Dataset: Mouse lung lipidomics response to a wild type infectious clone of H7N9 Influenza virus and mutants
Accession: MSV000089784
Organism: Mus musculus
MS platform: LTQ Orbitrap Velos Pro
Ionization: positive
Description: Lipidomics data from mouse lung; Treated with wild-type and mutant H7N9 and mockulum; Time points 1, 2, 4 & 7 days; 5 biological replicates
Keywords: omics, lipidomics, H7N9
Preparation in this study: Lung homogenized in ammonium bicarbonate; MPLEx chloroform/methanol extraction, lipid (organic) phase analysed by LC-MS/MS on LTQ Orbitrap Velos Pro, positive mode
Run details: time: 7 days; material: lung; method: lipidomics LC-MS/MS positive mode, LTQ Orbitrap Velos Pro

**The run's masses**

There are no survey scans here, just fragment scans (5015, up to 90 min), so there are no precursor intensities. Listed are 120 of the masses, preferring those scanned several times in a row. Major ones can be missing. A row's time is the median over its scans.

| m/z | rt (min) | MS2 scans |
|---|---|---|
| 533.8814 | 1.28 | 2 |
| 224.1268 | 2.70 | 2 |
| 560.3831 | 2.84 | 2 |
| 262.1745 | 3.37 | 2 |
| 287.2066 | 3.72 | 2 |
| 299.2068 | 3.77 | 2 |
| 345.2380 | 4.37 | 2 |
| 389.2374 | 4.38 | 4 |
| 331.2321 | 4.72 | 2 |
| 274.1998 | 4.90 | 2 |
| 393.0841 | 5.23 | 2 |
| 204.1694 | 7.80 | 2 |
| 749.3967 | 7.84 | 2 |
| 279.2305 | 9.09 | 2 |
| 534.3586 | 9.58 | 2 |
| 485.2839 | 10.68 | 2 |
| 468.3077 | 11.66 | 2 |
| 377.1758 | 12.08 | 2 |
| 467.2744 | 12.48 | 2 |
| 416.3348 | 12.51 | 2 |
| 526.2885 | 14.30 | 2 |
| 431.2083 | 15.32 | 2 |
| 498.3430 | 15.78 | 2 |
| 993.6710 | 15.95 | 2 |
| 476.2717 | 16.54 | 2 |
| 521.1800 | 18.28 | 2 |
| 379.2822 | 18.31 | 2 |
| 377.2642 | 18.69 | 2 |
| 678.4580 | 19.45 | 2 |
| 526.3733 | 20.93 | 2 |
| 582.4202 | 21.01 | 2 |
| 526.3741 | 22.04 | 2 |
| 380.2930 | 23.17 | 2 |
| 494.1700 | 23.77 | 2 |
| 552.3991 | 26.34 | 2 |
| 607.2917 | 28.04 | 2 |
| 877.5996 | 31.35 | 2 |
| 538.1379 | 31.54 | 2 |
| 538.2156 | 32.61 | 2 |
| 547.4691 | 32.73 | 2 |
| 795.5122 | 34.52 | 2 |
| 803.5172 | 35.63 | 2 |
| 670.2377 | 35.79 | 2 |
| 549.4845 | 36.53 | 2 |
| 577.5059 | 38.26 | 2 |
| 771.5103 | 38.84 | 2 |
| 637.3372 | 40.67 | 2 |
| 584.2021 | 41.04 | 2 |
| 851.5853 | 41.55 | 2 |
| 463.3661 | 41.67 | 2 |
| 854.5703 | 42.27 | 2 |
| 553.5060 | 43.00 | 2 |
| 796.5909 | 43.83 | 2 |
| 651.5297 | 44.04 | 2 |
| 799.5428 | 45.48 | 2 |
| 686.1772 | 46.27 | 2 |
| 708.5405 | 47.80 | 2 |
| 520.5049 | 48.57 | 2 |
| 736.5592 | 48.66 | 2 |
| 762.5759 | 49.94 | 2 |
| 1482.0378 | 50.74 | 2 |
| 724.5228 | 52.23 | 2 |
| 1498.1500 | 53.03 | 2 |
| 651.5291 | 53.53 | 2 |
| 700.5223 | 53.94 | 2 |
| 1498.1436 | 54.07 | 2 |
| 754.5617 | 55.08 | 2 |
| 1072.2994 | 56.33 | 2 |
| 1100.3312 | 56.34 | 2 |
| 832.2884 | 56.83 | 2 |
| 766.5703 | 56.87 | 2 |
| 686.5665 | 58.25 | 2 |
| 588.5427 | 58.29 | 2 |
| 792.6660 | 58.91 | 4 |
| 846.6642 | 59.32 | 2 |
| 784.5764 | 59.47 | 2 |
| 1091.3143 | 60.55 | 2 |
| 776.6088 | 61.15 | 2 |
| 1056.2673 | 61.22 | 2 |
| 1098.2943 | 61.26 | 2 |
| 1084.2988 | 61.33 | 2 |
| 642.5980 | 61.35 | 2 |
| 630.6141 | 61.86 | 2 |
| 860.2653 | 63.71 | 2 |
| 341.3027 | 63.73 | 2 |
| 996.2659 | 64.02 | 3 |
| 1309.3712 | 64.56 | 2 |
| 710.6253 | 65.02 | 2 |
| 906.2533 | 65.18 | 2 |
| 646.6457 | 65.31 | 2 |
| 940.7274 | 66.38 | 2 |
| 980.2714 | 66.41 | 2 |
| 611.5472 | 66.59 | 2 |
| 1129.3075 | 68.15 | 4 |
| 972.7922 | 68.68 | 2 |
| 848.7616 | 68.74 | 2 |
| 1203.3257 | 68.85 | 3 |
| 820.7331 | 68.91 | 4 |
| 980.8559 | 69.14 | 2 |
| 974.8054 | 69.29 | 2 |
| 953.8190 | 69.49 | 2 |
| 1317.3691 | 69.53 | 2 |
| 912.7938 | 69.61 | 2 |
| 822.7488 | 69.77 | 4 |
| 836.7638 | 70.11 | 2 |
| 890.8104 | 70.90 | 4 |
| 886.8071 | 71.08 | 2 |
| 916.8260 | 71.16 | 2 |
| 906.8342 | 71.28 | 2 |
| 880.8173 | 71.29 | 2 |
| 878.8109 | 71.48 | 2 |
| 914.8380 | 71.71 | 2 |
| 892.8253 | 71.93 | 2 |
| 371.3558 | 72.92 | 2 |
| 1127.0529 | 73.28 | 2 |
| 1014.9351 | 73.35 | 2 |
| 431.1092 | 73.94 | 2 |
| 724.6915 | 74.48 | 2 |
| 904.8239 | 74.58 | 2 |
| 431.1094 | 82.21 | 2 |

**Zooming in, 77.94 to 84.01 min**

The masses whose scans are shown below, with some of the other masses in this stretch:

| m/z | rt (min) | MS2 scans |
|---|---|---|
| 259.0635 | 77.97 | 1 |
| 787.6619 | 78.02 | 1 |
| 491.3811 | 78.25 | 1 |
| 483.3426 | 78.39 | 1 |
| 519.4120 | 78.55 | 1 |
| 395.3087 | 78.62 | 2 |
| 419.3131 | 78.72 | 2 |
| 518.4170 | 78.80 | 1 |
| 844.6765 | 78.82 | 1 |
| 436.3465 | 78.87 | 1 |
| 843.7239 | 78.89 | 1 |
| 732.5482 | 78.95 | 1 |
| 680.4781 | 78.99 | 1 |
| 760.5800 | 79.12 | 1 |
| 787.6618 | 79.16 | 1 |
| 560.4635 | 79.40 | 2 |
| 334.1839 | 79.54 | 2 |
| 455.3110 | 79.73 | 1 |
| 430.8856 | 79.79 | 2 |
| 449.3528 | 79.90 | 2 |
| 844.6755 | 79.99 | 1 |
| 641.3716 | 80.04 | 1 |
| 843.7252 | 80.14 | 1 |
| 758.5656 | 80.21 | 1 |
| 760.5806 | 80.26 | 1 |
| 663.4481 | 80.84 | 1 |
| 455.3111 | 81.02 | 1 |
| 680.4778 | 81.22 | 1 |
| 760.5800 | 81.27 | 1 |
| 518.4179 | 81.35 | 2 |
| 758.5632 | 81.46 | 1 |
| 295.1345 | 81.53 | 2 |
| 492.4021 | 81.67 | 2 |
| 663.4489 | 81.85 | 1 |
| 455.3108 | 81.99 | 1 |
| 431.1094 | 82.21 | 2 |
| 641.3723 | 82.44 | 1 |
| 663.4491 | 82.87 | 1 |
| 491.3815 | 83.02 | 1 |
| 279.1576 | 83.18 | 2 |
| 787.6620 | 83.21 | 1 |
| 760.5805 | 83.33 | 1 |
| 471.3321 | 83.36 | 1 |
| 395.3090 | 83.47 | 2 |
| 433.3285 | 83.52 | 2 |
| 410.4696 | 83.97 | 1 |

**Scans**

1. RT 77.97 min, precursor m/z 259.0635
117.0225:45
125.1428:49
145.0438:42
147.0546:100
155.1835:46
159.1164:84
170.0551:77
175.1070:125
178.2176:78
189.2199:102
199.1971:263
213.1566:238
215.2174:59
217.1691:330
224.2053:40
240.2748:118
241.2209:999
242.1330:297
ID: No formula scored well. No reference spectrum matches.

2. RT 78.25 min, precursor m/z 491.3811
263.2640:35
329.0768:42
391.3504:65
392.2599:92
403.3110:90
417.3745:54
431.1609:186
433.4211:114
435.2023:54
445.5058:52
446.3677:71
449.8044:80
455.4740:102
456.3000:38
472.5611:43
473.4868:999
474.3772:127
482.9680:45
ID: Best ion formula, uncertain: C29H51N2O4+. This scan alone may not settle the call. Much of the strong signal is not assigned to this ion.

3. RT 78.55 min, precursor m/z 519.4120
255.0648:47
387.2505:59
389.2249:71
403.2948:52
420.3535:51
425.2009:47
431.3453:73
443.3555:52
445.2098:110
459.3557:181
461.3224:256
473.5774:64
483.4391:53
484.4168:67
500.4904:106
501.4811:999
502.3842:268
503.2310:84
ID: Best ion formula, uncertain: C31H55N2O4+. Much of the strong signal is not assigned to this ion.

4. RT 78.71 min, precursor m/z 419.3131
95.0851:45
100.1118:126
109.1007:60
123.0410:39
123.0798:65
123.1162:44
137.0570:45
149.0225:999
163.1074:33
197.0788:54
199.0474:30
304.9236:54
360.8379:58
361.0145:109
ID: Likely formula C26H42O4 ([M+H]+, ion C26H43O4+). Estimated probability 0.96.
Peaks: 149.0225: C8H5O3+; 123.1162: C9H15+; 123.0798: C8H11O+; 109.1007: C8H13+; 95.0851: C7H11+

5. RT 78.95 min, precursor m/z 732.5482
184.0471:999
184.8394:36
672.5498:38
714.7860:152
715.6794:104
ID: Best ion formula, uncertain: C40H79NO8P+. This scan alone may not settle the call. Much of the strong signal is not assigned to this ion.

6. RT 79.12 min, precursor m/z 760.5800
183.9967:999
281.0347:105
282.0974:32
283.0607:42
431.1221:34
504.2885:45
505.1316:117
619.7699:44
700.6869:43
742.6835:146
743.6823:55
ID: Composition C42H83NO8P+; not identified further. This scan alone may not settle the call. Much of the strong signal is not assigned to this ion.

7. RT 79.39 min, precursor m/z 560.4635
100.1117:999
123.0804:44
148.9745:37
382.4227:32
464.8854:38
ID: Composition C35H62NO4+; not identified further. Estimated probability 0.92.
Peaks: 123.0804: C8H11O+; 100.1117: C6H14N+

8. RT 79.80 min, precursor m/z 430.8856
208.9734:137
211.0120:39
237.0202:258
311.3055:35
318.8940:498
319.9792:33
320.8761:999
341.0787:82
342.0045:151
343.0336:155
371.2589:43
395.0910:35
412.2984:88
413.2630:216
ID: Reads as inorganic or metal-containing ion. This scan alone may not settle the call. Estimated probability 0.78.

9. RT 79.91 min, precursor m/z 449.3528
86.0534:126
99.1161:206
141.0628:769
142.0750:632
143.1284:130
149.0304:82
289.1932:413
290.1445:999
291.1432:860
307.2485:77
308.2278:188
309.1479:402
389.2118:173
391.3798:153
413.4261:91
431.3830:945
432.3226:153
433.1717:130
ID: Fragments with one fitting formula: 143.1284 C6H15N4+, 99.1161 C7H15+. No formula scored well. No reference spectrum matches.

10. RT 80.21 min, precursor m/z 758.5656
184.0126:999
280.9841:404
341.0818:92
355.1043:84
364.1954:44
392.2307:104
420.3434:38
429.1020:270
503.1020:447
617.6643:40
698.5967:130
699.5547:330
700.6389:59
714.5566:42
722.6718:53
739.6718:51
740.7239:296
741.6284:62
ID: Best ion formula, uncertain: C42H81NO8P+.

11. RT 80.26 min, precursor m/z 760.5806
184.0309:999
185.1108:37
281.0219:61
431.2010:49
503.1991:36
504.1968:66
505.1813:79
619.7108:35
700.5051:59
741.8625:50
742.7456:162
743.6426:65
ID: Composition C42H83NO8P+; not identified further. Estimated probability 0.97. Class: Glycerophospholipids.

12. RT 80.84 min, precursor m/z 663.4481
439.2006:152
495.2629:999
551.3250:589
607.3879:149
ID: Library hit: Tris(2,4-di-tert-butylphenyl)phosphate; C42H63O4P; [M+H]+; CC(C)(C)c1ccc(OP(=O)(Oc2ccc(C(C)(C)C)cc2C(C)(C)C)Oc2ccc(C(C)(C)C)cc2C(C)(C)C)c(C(C)(C)C)c1.
Peaks: 607.3879: C38H56O4P+ loss of C4H8; 551.3250: C34H48O4P+ loss of C8H16; 495.2629: C30H40O4P+ loss of C12H24; 439.2006: C26H32O4P+

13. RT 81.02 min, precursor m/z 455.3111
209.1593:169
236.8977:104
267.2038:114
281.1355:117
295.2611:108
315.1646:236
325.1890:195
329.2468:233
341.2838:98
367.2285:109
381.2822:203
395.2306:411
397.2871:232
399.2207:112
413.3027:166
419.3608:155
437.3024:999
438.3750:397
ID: Best ion formula, uncertain: C27H44NaO4+. This scan alone may not settle the call.

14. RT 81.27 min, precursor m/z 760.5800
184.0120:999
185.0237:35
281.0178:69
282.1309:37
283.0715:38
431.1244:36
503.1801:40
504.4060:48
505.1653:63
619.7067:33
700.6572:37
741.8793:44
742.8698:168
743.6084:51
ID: Composition C42H83NO8P+; not identified further. Estimated probability 0.94. Class: Glycerophospholipids.

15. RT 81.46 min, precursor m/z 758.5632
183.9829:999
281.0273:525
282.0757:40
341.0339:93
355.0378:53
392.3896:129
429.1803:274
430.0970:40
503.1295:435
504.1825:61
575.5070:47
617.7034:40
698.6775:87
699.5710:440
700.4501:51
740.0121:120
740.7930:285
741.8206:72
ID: Best ion formula, uncertain: C42H81NO8P+. Much of the strong signal is not assigned to this ion.

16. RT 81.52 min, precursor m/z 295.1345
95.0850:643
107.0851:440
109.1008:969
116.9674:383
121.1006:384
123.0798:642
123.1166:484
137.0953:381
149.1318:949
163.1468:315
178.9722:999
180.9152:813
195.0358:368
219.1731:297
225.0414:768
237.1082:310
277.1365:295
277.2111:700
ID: Fragments with one fitting formula: 163.1468 C12H19+, 149.1318 C11H17+, 137.0953 C9H13O+, 123.1166 C9H15+, 123.0798 C8H11O+, 121.1006 C9H13+, 109.1008 C8H13+, 107.0851 C8H11+, 95.0850 C7H11+. No formula scored well. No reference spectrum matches.

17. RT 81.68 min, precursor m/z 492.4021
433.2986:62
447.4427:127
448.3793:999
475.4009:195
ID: Best ion formula, uncertain: C30H54NO4+. This scan alone may not settle the call.

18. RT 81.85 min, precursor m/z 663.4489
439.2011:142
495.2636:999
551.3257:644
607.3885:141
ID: Putatively Tris(2,4-di-tert-butylphenyl)phosphate (C42H63O4P, [M+H]+): C(C)(C)(C)c1ccc(OP(=O)(Oc2ccc(C(C)(C)C)cc2C(C)(C)C)Oc2ccc(C(C)(C)C)cc2C(C)(C)C)c(C(C)(C)C)c1. Compound class: Organic acids and derivatives / Organic phosphoric acids and derivatives.
Peaks: 607.3885: C38H56O4P+ loss of C4H8; 551.3257: C34H48O4P+ loss of C8H16; 495.2636: C30H40O4P+ loss of C12H24; 439.2011: C26H32O4P+

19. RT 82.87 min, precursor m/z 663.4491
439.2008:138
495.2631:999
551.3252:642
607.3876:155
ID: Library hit: Tris(2,4-di-tert-butylphenyl)phosphate; C42H63O4P; [M+H]+; CC(C)(C)c1ccc(OP(=O)(Oc2ccc(C(C)(C)C)cc2C(C)(C)C)Oc2ccc(C(C)(C)C)cc2C(C)(C)C)c(C(C)(C)C)c1. (Organic acids and derivatives / Organic phosphoric acids and derivatives).
Peaks: 607.3876: C38H56O4P+ loss of C4H8; 551.3252: C34H48O4P+ loss of C8H16; 495.2631: C30H40O4P+ loss of C12H24; 439.2008: C26H32O4P+

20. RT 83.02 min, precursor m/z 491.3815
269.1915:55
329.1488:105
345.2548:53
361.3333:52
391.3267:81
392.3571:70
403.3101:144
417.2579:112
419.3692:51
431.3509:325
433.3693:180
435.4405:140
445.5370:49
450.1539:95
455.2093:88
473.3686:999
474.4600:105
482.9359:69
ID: Best ion formula, uncertain: C29H51N2O4+.

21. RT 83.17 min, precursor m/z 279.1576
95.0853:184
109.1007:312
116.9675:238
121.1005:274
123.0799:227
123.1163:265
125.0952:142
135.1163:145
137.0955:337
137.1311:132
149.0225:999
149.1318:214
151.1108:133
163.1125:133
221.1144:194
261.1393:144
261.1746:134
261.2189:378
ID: Composition C16H23O4+; not identified further. Estimated probability 0.98. Class: Benzene and substituted derivatives.
Peaks: 151.1108: C10H15O+ loss of C6H8O3; 149.1318: C11H17+ loss of C5H6O4; 149.0225: C8H5O3+ loss of C8H18O; 137.1311: C10H17+ loss of C6H6O4; 137.0955: C9H13O+ loss of C7H10O3; 135.1163: C10H15+ loss of C6H8O4; 125.0952: C8H13O+ loss of C8H10O3; 123.1163: C9H15+ loss of C7H8O4; 123.0799: C8H11O+ loss of C8H12O3; 121.1005: C9H13+ loss of C7H10O4; 109.1007: C8H13+ loss of C8H10O4; 95.0853: C7H11+ loss of C9H12O4

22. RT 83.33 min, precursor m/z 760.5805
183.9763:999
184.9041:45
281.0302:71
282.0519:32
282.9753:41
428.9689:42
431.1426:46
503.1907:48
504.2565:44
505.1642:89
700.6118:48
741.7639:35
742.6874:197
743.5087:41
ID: Composition C42H83NO8P+; not identified further. Estimated probability 0.91. Class: Glycerophospholipids.

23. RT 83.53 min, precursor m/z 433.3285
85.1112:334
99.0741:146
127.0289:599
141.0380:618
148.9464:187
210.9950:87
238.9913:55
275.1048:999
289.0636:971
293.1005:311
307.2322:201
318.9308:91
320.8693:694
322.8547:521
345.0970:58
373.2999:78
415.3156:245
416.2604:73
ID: Best ion formula, uncertain: C27H45O4+. Much of the strong signal is not assigned to this ion.

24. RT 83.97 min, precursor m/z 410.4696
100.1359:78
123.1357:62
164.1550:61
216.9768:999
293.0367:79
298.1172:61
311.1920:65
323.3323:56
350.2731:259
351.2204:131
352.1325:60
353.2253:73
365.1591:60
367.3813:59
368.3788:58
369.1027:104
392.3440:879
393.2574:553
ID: Best ion formula, uncertain: C28H60N+.

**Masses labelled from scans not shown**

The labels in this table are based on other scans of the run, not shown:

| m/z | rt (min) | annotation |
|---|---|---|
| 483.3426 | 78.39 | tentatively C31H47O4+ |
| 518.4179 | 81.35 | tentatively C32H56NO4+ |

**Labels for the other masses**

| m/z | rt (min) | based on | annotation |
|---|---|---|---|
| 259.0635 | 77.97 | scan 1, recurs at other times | no label (perhaps background, or a peak's tail) |
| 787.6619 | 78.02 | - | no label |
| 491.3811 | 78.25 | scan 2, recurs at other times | tentatively C29H51N2O4+ (the spectrum may be mixed) (perhaps background, or a peak's tail) |
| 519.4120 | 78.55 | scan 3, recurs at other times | tentatively C31H55N2O4+ (the spectrum may be mixed) (perhaps background, or a peak's tail) |
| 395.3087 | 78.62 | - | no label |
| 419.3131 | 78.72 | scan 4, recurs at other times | probably C26H42O4 [M+H]+ (perhaps background, or a peak's tail) |
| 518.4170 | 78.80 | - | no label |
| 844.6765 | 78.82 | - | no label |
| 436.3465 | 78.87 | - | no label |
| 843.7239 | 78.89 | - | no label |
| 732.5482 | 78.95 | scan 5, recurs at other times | tentatively C40H79NO8P+ (the spectrum may be mixed) (perhaps background, or a peak's tail) |
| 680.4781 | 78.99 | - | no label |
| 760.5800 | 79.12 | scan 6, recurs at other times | probably C42H83NO8P+ (the spectrum may be mixed) (perhaps background, or a peak's tail) |
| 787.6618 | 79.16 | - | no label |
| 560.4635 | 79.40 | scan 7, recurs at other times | C35H62NO4+ (perhaps background, or a peak's tail) |
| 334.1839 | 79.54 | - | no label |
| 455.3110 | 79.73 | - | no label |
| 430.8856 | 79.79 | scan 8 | probably an inorganic or metal-containing ion |
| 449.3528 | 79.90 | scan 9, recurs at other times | no label (perhaps background, or a peak's tail) |
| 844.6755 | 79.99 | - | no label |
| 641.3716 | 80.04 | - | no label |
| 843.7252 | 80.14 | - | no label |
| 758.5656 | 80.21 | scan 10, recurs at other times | tentatively C42H81NO8P+ (perhaps background, or a peak's tail) |
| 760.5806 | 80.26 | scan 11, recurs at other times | C42H83NO8P+ (perhaps background, or a peak's tail) |
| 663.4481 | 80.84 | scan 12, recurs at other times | putatively Tris(2,4-di-tert-butylphenyl)phosphate, C42H63O4P [M+H]+, usually a lab contaminant (perhaps background, or a peak's tail) |
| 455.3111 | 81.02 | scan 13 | tentatively C27H44NaO4+ |
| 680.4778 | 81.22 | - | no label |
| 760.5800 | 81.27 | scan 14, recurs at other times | C42H83NO8P+ (perhaps background, or a peak's tail) |
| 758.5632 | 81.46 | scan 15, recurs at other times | tentatively C42H81NO8P+ (the spectrum may be mixed) (perhaps background, or a peak's tail) |
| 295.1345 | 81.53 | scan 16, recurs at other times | no label (perhaps background, or a peak's tail) |
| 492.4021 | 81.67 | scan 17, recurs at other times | tentatively C30H54NO4+ (perhaps background, or a peak's tail) |
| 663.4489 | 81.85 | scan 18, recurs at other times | putatively Tris(2,4-di-tert-butylphenyl)phosphate, C42H63O4P [M+H]+, usually a lab contaminant (perhaps background, or a peak's tail) |
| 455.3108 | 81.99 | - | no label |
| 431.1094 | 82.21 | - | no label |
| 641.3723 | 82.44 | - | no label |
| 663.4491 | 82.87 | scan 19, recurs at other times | putatively Tris(2,4-di-tert-butylphenyl)phosphate, C42H63O4P [M+H]+, usually a lab contaminant (perhaps background, or a peak's tail) |
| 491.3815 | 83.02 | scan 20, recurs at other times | tentatively C29H51N2O4+ (perhaps background, or a peak's tail) |
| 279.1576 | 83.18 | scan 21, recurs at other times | C16H23O4+ (perhaps background, or a peak's tail) |
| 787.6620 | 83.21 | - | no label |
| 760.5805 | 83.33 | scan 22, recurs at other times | C42H83NO8P+ (perhaps background, or a peak's tail) |
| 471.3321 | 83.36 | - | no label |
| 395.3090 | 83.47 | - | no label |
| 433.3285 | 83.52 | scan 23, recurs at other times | tentatively C27H45O4+ (the spectrum may be mixed) (perhaps background, or a peak's tail) |
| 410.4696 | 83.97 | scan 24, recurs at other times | tentatively C28H60N+ (perhaps background, or a peak's tail) |